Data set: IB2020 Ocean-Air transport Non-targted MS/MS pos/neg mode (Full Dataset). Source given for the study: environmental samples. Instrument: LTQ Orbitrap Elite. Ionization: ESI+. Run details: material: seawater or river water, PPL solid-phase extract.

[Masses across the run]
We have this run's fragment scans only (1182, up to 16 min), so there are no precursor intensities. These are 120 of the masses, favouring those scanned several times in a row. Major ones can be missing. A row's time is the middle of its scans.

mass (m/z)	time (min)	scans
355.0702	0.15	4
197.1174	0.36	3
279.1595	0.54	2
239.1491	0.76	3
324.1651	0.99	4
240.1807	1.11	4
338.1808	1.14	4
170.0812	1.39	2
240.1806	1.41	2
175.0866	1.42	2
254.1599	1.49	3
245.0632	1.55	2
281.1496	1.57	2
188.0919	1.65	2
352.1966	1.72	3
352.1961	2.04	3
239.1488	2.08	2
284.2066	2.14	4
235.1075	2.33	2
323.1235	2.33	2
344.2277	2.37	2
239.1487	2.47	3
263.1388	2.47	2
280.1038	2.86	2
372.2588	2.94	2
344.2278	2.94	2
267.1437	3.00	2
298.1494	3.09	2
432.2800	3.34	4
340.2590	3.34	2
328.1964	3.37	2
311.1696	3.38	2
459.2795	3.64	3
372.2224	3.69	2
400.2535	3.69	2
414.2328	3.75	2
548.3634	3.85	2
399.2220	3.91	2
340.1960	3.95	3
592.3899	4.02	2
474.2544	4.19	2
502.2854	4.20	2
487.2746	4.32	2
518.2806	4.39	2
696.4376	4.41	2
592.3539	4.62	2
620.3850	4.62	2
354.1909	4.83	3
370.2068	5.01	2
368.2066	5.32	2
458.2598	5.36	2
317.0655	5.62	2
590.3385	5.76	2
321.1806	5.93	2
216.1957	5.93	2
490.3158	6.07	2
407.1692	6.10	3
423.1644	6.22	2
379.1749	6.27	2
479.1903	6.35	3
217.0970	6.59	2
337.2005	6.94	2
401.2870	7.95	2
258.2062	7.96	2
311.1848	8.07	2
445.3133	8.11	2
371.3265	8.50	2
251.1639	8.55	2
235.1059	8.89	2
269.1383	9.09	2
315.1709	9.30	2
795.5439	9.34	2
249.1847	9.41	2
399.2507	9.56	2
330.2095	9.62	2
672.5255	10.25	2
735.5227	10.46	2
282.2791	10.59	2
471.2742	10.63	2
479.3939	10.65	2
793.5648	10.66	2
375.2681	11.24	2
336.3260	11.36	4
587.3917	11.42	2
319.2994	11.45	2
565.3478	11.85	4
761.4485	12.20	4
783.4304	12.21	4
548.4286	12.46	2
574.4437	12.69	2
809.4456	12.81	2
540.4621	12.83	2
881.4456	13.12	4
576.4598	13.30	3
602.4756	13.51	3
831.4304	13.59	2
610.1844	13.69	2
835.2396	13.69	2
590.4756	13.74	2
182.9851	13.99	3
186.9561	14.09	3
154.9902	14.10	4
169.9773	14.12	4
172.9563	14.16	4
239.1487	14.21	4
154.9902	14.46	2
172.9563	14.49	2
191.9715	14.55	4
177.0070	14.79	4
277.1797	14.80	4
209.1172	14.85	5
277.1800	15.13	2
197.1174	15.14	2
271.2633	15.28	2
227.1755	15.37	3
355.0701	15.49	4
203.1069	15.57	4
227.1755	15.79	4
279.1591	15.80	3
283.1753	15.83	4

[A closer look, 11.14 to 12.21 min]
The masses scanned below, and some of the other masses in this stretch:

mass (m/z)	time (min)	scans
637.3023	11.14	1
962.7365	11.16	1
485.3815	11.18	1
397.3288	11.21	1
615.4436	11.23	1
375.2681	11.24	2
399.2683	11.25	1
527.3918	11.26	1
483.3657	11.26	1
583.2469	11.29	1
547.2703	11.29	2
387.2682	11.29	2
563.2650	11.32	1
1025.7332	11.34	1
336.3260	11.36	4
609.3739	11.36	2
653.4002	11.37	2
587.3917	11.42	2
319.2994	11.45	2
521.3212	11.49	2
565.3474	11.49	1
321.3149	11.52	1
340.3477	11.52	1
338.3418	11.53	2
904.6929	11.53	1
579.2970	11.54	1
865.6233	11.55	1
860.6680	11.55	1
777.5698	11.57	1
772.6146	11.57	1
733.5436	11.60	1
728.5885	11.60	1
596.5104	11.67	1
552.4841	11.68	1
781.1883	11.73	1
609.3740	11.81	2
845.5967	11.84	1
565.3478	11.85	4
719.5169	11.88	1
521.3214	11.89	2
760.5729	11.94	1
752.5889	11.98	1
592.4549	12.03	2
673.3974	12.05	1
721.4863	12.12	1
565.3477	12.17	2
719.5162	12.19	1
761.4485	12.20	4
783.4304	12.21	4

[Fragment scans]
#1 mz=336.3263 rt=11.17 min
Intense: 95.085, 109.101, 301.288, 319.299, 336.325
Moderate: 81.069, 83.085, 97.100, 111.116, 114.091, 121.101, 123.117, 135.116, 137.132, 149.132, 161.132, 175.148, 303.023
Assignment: A weak lead: FA 22:2 amide, C22H41NO, [M+H]+. Estimated probability 0.62.
Peaks: 81.069: C6H9+ | 83.085: C6H11+ | 95.085: C7H11+ | 97.100: C7H13+ | 109.101: C8H13+ | 111.116: C8H15+ | 114.091: C6H12NO+ | 121.101: C9H13+ | 123.117: C9H15+ | 135.116: C10H15+ | 137.132: C10H17+ | 149.132: C11H17+ | 161.132: C12H17+ | 175.148: C13H19+ | 301.288: C22H37+ (H2O + NH3 lost) | 319.299: C22H39O+ (NH3 lost) | 336.325: C22H42NO+ (precursor)

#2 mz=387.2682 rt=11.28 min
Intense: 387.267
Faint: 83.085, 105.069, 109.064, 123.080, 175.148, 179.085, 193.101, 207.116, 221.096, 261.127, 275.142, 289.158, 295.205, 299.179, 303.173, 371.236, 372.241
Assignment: Small ions: 123.080 C8H11O+, 109.064 C7H9O+, 105.069 C8H9+, 83.085 C6H11+. No formula scored well. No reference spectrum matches.

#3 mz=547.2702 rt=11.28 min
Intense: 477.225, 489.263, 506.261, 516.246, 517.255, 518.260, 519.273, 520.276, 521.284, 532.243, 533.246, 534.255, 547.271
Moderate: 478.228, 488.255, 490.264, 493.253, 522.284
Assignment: Best ion formula, uncertain: C34H35N4O3+. This ion alone may not settle the call.

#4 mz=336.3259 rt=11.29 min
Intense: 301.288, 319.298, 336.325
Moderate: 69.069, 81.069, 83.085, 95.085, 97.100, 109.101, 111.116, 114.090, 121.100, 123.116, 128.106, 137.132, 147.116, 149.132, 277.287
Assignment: A weak lead: FA 22:2 amide, C22H41NO, [M+H]+. Estimated probability 0.61.
Peaks: 69.069: C5H9+ | 81.069: C6H9+ | 83.085: C6H11+ | 95.085: C7H11+ | 97.100: C7H13+ | 109.101: C8H13+ | 111.116: C8H15+ | 114.090: C6H12NO+ | 121.100: C9H13+ | 123.116: C9H15+ | 128.106: C7H14NO+ | 137.132: C10H17+ | 147.116: C11H15+ | 149.132: C11H17+ | 301.288: C22H37+ (H2O + NH3 lost) | 319.298: C22H39O+ (NH3 lost) | 336.325: C22H42NO+ (precursor)

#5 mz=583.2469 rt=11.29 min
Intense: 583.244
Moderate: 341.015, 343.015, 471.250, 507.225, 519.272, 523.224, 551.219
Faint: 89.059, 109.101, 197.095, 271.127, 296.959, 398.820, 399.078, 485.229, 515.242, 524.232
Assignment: Neutral losses: CH4O to 551.219, C2H4O2 to 523.224. Small ions: 109.101 C8H13+, 89.059 C4H9O2+. Possible markers: 89.059 (polyethylene glycol unit). No formula scored well. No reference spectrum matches.

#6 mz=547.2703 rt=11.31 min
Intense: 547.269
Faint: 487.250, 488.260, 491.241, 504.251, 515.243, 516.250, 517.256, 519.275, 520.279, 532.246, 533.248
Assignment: Best ion formula, uncertain: C34H35N4O3+. Estimated probability 0.54.
Structure candidates for C34H34N4O3 [M+H]+, most likely first: C=CC1=C(C)C2=NC1=CC1=NC(=CC3=C(C)C4=C(O)C5(OC)C(=O)CCC6C(=C5C4=N3)NC(=C2)C6C)C(CC)=C1C, p=45% | not listed, p=55%
Peaks: 491.241: C31H31N4O2+ (C3H4O lost) | 515.243: C33H31N4O2+ (CH4O lost) | 516.250: C33H32N4O2+• | 519.275: C33H35N4O2+ (CO lost) | 532.246: C33H32N4O3+• | 547.269: C34H35N4O3+ (precursor)

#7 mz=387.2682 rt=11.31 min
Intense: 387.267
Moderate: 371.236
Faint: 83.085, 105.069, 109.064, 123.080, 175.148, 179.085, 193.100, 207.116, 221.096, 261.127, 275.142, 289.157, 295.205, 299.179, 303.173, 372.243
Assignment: Ranked ion formulas (unconfirmed): C28H35O+ 0.82. If C28H35O+: assigned ions: 371.236 C27H31O+, 303.173 C22H23O+, 295.205 C21H27O+, 289.157 C21H21O+, 275.142 C20H19O+, 261.127 C19H17O+, 221.096 C16H13O+, 207.116 C16H15+, 193.100 C15H13+, 179.085 C14H11+, 175.148 C13H19+, 123.080 C8H11O+, 109.064 C7H9O+, 105.069 C8H9+, 83.085 C6H11+. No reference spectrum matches.

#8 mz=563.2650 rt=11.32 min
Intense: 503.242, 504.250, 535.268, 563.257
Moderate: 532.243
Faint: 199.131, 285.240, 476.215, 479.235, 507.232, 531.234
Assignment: Neutral losses: CO to 535.268, C2H4O2 to 503.242. Ranked ion formulas (unconfirmed): C34H35N4O4+ 0.11. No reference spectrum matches.

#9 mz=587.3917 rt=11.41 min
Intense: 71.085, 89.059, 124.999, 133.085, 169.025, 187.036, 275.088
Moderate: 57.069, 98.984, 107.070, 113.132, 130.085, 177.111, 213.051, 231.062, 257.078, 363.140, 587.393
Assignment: Small ions: 133.085 C6H13O3+, 113.132 C8H17+, 107.070 C4H11O3+, 89.059 C4H9O2+, 71.085 C5H11+, 57.069 C4H9+. Possible markers: 133.085 (polyethylene glycol unit), 89.059 (polyethylene glycol unit). Ranked ion formulas (unconfirmed): C33H56NaO7+ 0.37. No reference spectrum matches.

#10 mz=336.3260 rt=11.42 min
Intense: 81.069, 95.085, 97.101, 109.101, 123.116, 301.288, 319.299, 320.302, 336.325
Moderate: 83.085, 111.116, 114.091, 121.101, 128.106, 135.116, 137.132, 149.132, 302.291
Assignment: A weak lead: FA 22:2 amide, C22H41NO, [M+H]+. Estimated probability 0.62.
Peaks: 81.069: C6H9+ | 83.085: C6H11+ | 95.085: C7H11+ | 97.101: C7H13+ | 109.101: C8H13+ | 111.116: C8H15+ | 114.091: C6H12NO+ | 121.101: C9H13+ | 123.116: C9H15+ | 128.106: C7H14NO+ | 135.116: C10H15+ | 137.132: C10H17+ | 149.132: C11H17+ | 301.288: C22H37+ (H2O + NH3 lost) | 319.299: C22H39O+ (NH3 lost) | 336.325: C22H42NO+ (precursor)

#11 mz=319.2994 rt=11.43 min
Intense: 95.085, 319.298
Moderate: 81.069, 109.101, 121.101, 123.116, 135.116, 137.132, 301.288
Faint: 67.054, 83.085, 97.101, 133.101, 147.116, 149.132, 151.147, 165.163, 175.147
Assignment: The ion is C22H39O+. Estimated probability 1.00. Class: Fatty Acyls.
Peaks: 67.054: C5H7+ | 81.069: C6H9+ | 83.085: C6H11+ | 95.085: C7H11+ | 97.101: C7H13+ | 109.101: C8H13+ | 121.101: C9H13+ | 123.116: C9H15+ | 133.101: C10H13+ | 135.116: C10H15+ | 137.132: C10H17+ | 147.116: C11H15+ | 149.132: C11H17+ | 151.147: C11H19+ | 165.163: C12H21+ | 175.147: C13H19+ | 301.288: C22H37+ (H2O lost) | 319.298: C22H39O+ (precursor)

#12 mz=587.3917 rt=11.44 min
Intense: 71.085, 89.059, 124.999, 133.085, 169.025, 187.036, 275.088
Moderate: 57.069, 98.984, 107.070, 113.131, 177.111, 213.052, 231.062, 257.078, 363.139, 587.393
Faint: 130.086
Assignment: Small ions: 133.085 C6H13O3+, 107.070 C4H11O3+, 89.059 C4H9O2+, 71.085 C5H11+, 57.069 C4H9+. Possible markers: 133.085 (polyethylene glycol unit), 89.059 (polyethylene glycol unit). Ranked ion formulas (unconfirmed): C33H56NaO7+ 0.40; C28H60O10P+ 0.16. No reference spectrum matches.

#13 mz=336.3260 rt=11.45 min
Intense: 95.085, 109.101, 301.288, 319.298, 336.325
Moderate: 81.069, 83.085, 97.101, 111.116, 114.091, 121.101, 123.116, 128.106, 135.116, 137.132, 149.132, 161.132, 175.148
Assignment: The ion is C22H42NO+. Estimated probability 0.99.
Peaks: 81.069: C6H9+ | 83.085: C6H11+ | 95.085: C7H11+ | 97.101: C7H13+ | 109.101: C8H13+ | 111.116: C8H15+ | 114.091: C6H12NO+ | 121.101: C9H13+ | 123.116: C9H15+ | 128.106: C7H14NO+ | 135.116: C10H15+ | 137.132: C10H17+ | 149.132: C11H17+ | 161.132: C12H17+ | 175.148: C13H19+ | 301.288: C22H37+ (H2O + NH3 lost) | 319.298: C22H39O+ (NH3 lost) | 336.325: C22H42NO+ (precursor)

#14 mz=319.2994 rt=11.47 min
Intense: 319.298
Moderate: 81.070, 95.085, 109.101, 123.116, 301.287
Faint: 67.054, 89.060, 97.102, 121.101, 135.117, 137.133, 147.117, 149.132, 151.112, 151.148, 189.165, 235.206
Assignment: The ion is C22H39O+. Estimated probability 1.00. Class: Fatty Acyls.
Peaks: 67.054: C5H7+ | 81.070: C6H9+ | 95.085: C7H11+ | 97.102: C7H13+ | 109.101: C8H13+ | 121.101: C9H13+ | 123.116: C9H15+ | 135.117: C10H15+ | 137.133: C10H17+ | 147.117: C11H15+ | 149.132: C11H17+ | 151.112: C10H15O+ | 151.148: C11H19+ | 301.287: C22H37+ (H2O lost) | 319.298: C22H39O+ (precursor)

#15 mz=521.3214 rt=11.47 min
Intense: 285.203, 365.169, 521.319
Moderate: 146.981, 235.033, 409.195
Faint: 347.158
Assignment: Tentatively bis[2-[2-(2-ethylhexoxy)ethoxy]ethyl] hydrogen phosphate, CCCCC(CC)COCCOCCOP(=O)(O)OCCOCCOCC(CC)CCCC or a related isomer (C24H51O8P, [M+Na]+). Estimated probability 0.51.
Peaks: 146.981: C2H5NaO4P+ | 235.033: C6H13NaO6P+ | 285.203: C14H30NaO4+ | 347.158: C14H29NaO6P+ | 365.169: C14H31NaO7P+ | 409.195: C16H35NaO8P+ | 521.319: C24H51NaO8P+ (precursor)

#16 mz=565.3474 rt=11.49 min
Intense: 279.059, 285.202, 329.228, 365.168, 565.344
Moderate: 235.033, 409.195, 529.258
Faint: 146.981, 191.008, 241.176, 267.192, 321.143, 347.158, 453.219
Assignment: Likely formula C26H55O9P ([M+Na]+, ion C26H55NaO9P+). Estimated probability 0.77.
Peaks: 146.981: C2H5NaO4P+ | 191.008: C4H9NaO5P+ | 235.033: C6H13NaO6P+ | 241.176: C12H26NaO3+ | 267.192: C14H28NaO3+ | 279.059: C8H17NaO7P+ | 285.202: C14H30NaO4+ | 321.143: C12H27NaO6P+ | 329.228: C16H34NaO5+ | 347.158: C14H29NaO6P+ | 365.168: C14H31NaO7P+ | 409.195: C16H35NaO8P+ | 453.219: C18H39NaO9P+ | 565.344: C26H55NaO9P+ (precursor)

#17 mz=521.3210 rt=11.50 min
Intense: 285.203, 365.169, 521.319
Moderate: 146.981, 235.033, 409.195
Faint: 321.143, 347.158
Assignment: Tentatively bis[2-[2-(2-ethylhexoxy)ethoxy]ethyl] hydrogen phosphate, CCCCC(CC)COCCOCCOP(=O)(O)OCCOCCOCC(CC)CCCC or a related isomer (C24H51O8P, [M+Na]+). Estimated probability 0.51.
Peaks: 146.981: C2H5NaO4P+ | 235.033: C6H13NaO6P+ | 285.203: C14H30NaO4+ | 321.143: C12H27NaO6P+ | 347.158: C14H29NaO6P+ | 365.169: C14H31NaO7P+ | 409.195: C16H35NaO8P+ | 521.319: C24H51NaO8P+ (precursor)

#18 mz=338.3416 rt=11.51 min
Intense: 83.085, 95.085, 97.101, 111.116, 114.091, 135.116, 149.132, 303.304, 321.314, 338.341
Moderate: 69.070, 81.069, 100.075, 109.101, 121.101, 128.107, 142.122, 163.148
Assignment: [M+H]+ of FA 22:1 amide, C22H43NO; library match, given at the level the spectrum supports.
Peaks: 69.070: C5H9+ | 81.069: C6H9+ | 83.085: C6H11+ | 95.085: C7H11+ | 97.101: C7H13+ | 100.075: C5H10NO+ | 109.101: C8H13+ | 111.116: C8H15+ | 114.091: C6H12NO+ | 121.101: C9H13+ | 128.107: C7H14NO+ | 135.116: C10H15+ | 142.122: C8H16NO+ | 149.132: C11H17+ | 163.148: C12H19+ | 303.304: C22H39+ (H2O + NH3 lost) | 321.314: C22H41O+ (NH3 lost) | 338.341: C22H44NO+ (precursor)

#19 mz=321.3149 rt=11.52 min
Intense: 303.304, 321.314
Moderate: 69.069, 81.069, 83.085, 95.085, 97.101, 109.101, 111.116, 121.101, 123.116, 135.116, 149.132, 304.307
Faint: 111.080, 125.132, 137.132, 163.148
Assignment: Appears at about the same time as scan 18, and the two masses fit one molecule, C22H43NO, as [M+H]+ there and [M+H-NH3]+ here. So this ion is probably C22H41O+.
Peaks: 69.069: C5H9+ | 81.069: C6H9+ | 83.085: C6H11+ | 95.085: C7H11+ | 97.101: C7H13+ | 109.101: C8H13+ | 111.080: C7H11O+ | 111.116: C8H15+ | 121.101: C9H13+ | 123.116: C9H15+ | 125.132: C9H17+ | 135.116: C10H15+ | 137.132: C10H17+ | 149.132: C11H17+ | 163.148: C12H19+ | 303.304: C22H39+ (H2O lost) | 321.314: C22H41O+ (precursor)

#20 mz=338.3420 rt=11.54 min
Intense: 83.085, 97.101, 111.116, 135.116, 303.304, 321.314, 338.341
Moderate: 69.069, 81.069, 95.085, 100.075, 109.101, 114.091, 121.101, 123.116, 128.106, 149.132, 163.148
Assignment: C22H43NO, seen as [M+H]+: FA 22:1 amide.
Peaks: 69.069: C5H9+ | 81.069: C6H9+ | 83.085: C6H11+ | 95.085: C7H11+ | 97.101: C7H13+ | 100.075: C5H10NO+ | 109.101: C8H13+ | 111.116: C8H15+ | 114.091: C6H12NO+ | 121.101: C9H13+ | 123.116: C9H15+ | 128.106: C7H14NO+ | 135.116: C10H15+ | 149.132: C11H17+ | 163.148: C12H19+ | 303.304: C22H39+ (H2O + NH3 lost) | 321.314: C22H41O+ (NH3 lost) | 338.341: C22H44NO+ (precursor)

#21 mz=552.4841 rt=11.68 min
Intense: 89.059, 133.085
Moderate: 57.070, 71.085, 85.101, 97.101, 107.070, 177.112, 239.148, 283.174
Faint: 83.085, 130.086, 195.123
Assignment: Tentatively CCCCCCCCCCCCCCCCCCOCCOCCOCCOCCOCCOCCO or a related isomer (C30H62O7, [M+NH4]+). Estimated probability 0.66. Class: Organooxygen compounds.
Peaks: 57.070: C4H9+ | 71.085: C5H11+ | 83.085: C6H11+ | 85.101: C6H13+ | 97.101: C7H13+ | 107.070: C4H11O3+ | 195.123: C8H19O5+ | 239.148: C10H23O6+ | 283.174: C12H27O7+

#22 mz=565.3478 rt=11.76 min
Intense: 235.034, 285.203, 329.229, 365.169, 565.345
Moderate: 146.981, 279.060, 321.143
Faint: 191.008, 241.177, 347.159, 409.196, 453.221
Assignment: Likely formula C26H55O9P ([M+Na]+, ion C26H55NaO9P+). Estimated probability 0.77.
Peaks: 146.981: C2H5NaO4P+ | 191.008: C4H9NaO5P+ | 235.034: C6H13NaO6P+ | 241.177: C12H26NaO3+ | 279.060: C8H17NaO7P+ | 285.203: C14H30NaO4+ | 321.143: C12H27NaO6P+ | 329.229: C16H34NaO5+ | 365.169: C14H31NaO7P+ | 409.196: C16H35NaO8P+ | 453.221: C18H39NaO9P+ | 565.345: C26H55NaO9P+ (precursor)

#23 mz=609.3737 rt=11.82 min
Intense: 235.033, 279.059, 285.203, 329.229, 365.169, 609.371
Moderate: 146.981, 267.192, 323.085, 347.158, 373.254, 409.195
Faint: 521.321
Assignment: Ranked ion formulas (unconfirmed): C28H59NaO10P+ 0.54. Top candidate: [M+Na]+ of C28H59O10P. If C28H59NaO10P+: fragment formulas: 409.195 C16H35NaO8P+, 373.254 C18H38NaO6+, 365.169 C14H31NaO7P+, 347.158 C14H29NaO6P+, 329.229 C16H34NaO5+, 285.203 C14H30NaO4+, 279.059 C8H17NaO7P+, 267.192 C14H28NaO3+, 235.033 C6H13NaO6P+, 146.981 C2H5NaO4P+. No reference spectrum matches.

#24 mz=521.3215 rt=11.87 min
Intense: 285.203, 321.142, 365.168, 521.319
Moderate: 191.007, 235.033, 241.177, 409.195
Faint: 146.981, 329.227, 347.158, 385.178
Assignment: Tentatively bis[2-[2-(2-ethylhexoxy)ethoxy]ethyl] hydrogen phosphate, CCCCC(CC)COCCOCCOP(=O)(O)OCCOCCOCC(CC)CCCC or a related isomer (C24H51O8P, [M+Na]+). Estimated probability 0.51.
Peaks: 146.981: C2H5NaO4P+ | 191.007: C4H9NaO5P+ | 235.033: C6H13NaO6P+ | 241.177: C12H26NaO3+ | 285.203: C14H30NaO4+ | 321.142: C12H27NaO6P+ | 347.158: C14H29NaO6P+ | 365.168: C14H31NaO7P+ | 409.195: C16H35NaO8P+ | 521.319: C24H51NaO8P+ (precursor)

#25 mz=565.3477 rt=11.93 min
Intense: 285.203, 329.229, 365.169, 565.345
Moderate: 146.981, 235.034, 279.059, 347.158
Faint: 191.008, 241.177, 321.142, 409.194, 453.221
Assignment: Likely formula C26H55O9P ([M+Na]+, ion C26H55NaO9P+). Estimated probability 0.77.
Peaks: 146.981: C2H5NaO4P+ | 191.008: C4H9NaO5P+ | 235.034: C6H13NaO6P+ | 241.177: C12H26NaO3+ | 279.059: C8H17NaO7P+ | 285.203: C14H30NaO4+ | 321.142: C12H27NaO6P+ | 329.229: C16H34NaO5+ | 347.158: C14H29NaO6P+ | 365.169: C14H31NaO7P+ | 409.194: C16H35NaO8P+ | 453.221: C18H39NaO9P+ | 565.345: C26H55NaO9P+ (precursor)

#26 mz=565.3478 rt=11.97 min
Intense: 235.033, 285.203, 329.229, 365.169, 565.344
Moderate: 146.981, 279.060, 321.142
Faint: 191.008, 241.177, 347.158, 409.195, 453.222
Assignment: Likely formula C26H55O9P ([M+Na]+, ion C26H55NaO9P+). Estimated probability 0.77.
Peaks: 146.981: C2H5NaO4P+ | 191.008: C4H9NaO5P+ | 235.033: C6H13NaO6P+ | 241.177: C12H26NaO3+ | 279.060: C8H17NaO7P+ | 285.203: C14H30NaO4+ | 321.142: C12H27NaO6P+ | 329.229: C16H34NaO5+ | 347.158: C14H29NaO6P+ | 365.169: C14H31NaO7P+ | 409.195: C16H35NaO8P+ | 453.222: C18H39NaO9P+ | 565.344: C26H55NaO9P+ (precursor)

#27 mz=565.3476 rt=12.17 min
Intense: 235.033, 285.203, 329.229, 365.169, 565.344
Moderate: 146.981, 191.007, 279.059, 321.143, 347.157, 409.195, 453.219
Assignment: Likely formula C26H55O9P ([M+Na]+, ion C26H55NaO9P+). Estimated probability 0.77.
Peaks: 146.981: C2H5NaO4P+ | 191.007: C4H9NaO5P+ | 235.033: C6H13NaO6P+ | 279.059: C8H17NaO7P+ | 285.203: C14H30NaO4+ | 321.143: C12H27NaO6P+ | 329.229: C16H34NaO5+ | 347.157: C14H29NaO6P+ | 365.169: C14H31NaO7P+ | 409.195: C16H35NaO8P+ | 565.344: C26H55NaO9P+ (precursor)

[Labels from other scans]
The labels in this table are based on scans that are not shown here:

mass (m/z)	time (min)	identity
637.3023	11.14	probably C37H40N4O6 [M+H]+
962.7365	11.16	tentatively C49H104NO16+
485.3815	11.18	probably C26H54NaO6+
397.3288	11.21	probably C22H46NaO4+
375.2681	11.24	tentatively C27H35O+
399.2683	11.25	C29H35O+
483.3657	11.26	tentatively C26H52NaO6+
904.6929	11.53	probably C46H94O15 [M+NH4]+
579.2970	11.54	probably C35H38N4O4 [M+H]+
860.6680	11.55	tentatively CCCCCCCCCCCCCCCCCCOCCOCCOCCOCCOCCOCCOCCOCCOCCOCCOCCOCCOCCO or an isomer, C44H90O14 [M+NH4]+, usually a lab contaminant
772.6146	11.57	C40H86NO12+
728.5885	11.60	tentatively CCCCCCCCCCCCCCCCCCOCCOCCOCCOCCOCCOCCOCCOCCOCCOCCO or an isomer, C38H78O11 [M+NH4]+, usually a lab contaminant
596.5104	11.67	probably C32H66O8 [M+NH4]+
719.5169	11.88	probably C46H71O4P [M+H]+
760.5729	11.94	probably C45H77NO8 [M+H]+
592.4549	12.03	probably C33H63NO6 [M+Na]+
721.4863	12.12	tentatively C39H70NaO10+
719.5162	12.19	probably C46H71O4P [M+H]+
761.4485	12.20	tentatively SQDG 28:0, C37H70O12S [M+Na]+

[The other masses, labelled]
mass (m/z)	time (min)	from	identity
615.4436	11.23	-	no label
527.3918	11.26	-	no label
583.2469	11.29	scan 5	no label
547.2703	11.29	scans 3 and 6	tentatively C34H35N4O3+
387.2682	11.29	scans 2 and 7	no label
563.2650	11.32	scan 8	no label
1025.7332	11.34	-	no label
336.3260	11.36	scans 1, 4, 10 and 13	tentatively FA 22:2 amide, C22H41NO [M+H]+, usually a lab contaminant
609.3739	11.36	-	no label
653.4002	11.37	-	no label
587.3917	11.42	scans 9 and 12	no label
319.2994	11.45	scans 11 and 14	C22H39O+
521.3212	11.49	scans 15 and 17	tentatively bis[2-[2-(2-ethylhexoxy)ethoxy]ethyl] hydrogen phosphate or an isomer, C24H51O8P [M+Na]+
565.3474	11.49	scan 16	probably C26H55O9P [M+Na]+
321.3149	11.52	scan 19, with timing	probably [M+H-NH3]+ of the molecule that gives 338.3418 (putatively FA 22:1 amide), usually a lab contaminant
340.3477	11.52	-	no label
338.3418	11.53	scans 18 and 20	putatively FA 22:1 amide, C22H43NO [M+H]+, usually a lab contaminant
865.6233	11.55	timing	probably [M+Na]+ of the molecule that gives 860.6680 (C44H90O14), usually a lab contaminant
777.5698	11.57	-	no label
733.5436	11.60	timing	probably [M+Na]+ of the molecule that gives 728.5885 (C38H78O11), usually a lab contaminant
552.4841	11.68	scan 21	tentatively CCCCCCCCCCCCCCCCCCOCCOCCOCCOCCOCCOCCO or an isomer, C30H62O7 [M+NH4]+, usually a lab contaminant
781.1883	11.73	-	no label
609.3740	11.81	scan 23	no label
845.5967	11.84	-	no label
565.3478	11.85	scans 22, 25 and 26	probably C26H55O9P [M+Na]+
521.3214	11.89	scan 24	tentatively bis[2-[2-(2-ethylhexoxy)ethoxy]ethyl] hydrogen phosphate or an isomer, C24H51O8P [M+Na]+
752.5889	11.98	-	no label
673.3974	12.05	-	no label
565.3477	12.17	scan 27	probably C26H55O9P [M+Na]+
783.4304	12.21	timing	probably [M+2Na-H]+ of the molecule that gives 761.4485 (tentatively SQDG 28:0)

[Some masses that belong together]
- At 11.53 min, 2 masses probably come from one molecule, putatively FA 22:1 amide (C22H43NO), usually a lab contaminant: 338.3418 [M+H]+ and 321.3149 [M+H-NH3]+.
- At 11.55 min, 2 masses probably come from one molecule, tentatively CCCCCCCCCCCCCCCCCCOCCOCCOCCOCCOCCOCCOCCOCCOCCOCCOCCOCCOCCO or an isomer (C44H90O14), usually a lab contaminant: 860.6680 [M+NH4]+ and 865.6233 [M+Na]+.
- At 11.60 min, 2 masses probably come from one molecule, tentatively CCCCCCCCCCCCCCCCCCOCCOCCOCCOCCOCCOCCOCCOCCOCCOCCO or an isomer (C38H78O11), usually a lab contaminant: 728.5885 [M+NH4]+ and 733.5436 [M+Na]+.
- At 12.20 min, 2 masses probably come from one molecule, tentatively SQDG 28:0 (C37H70O12S): 761.4485 [M+Na]+ and 783.4304 [M+2Na-H]+.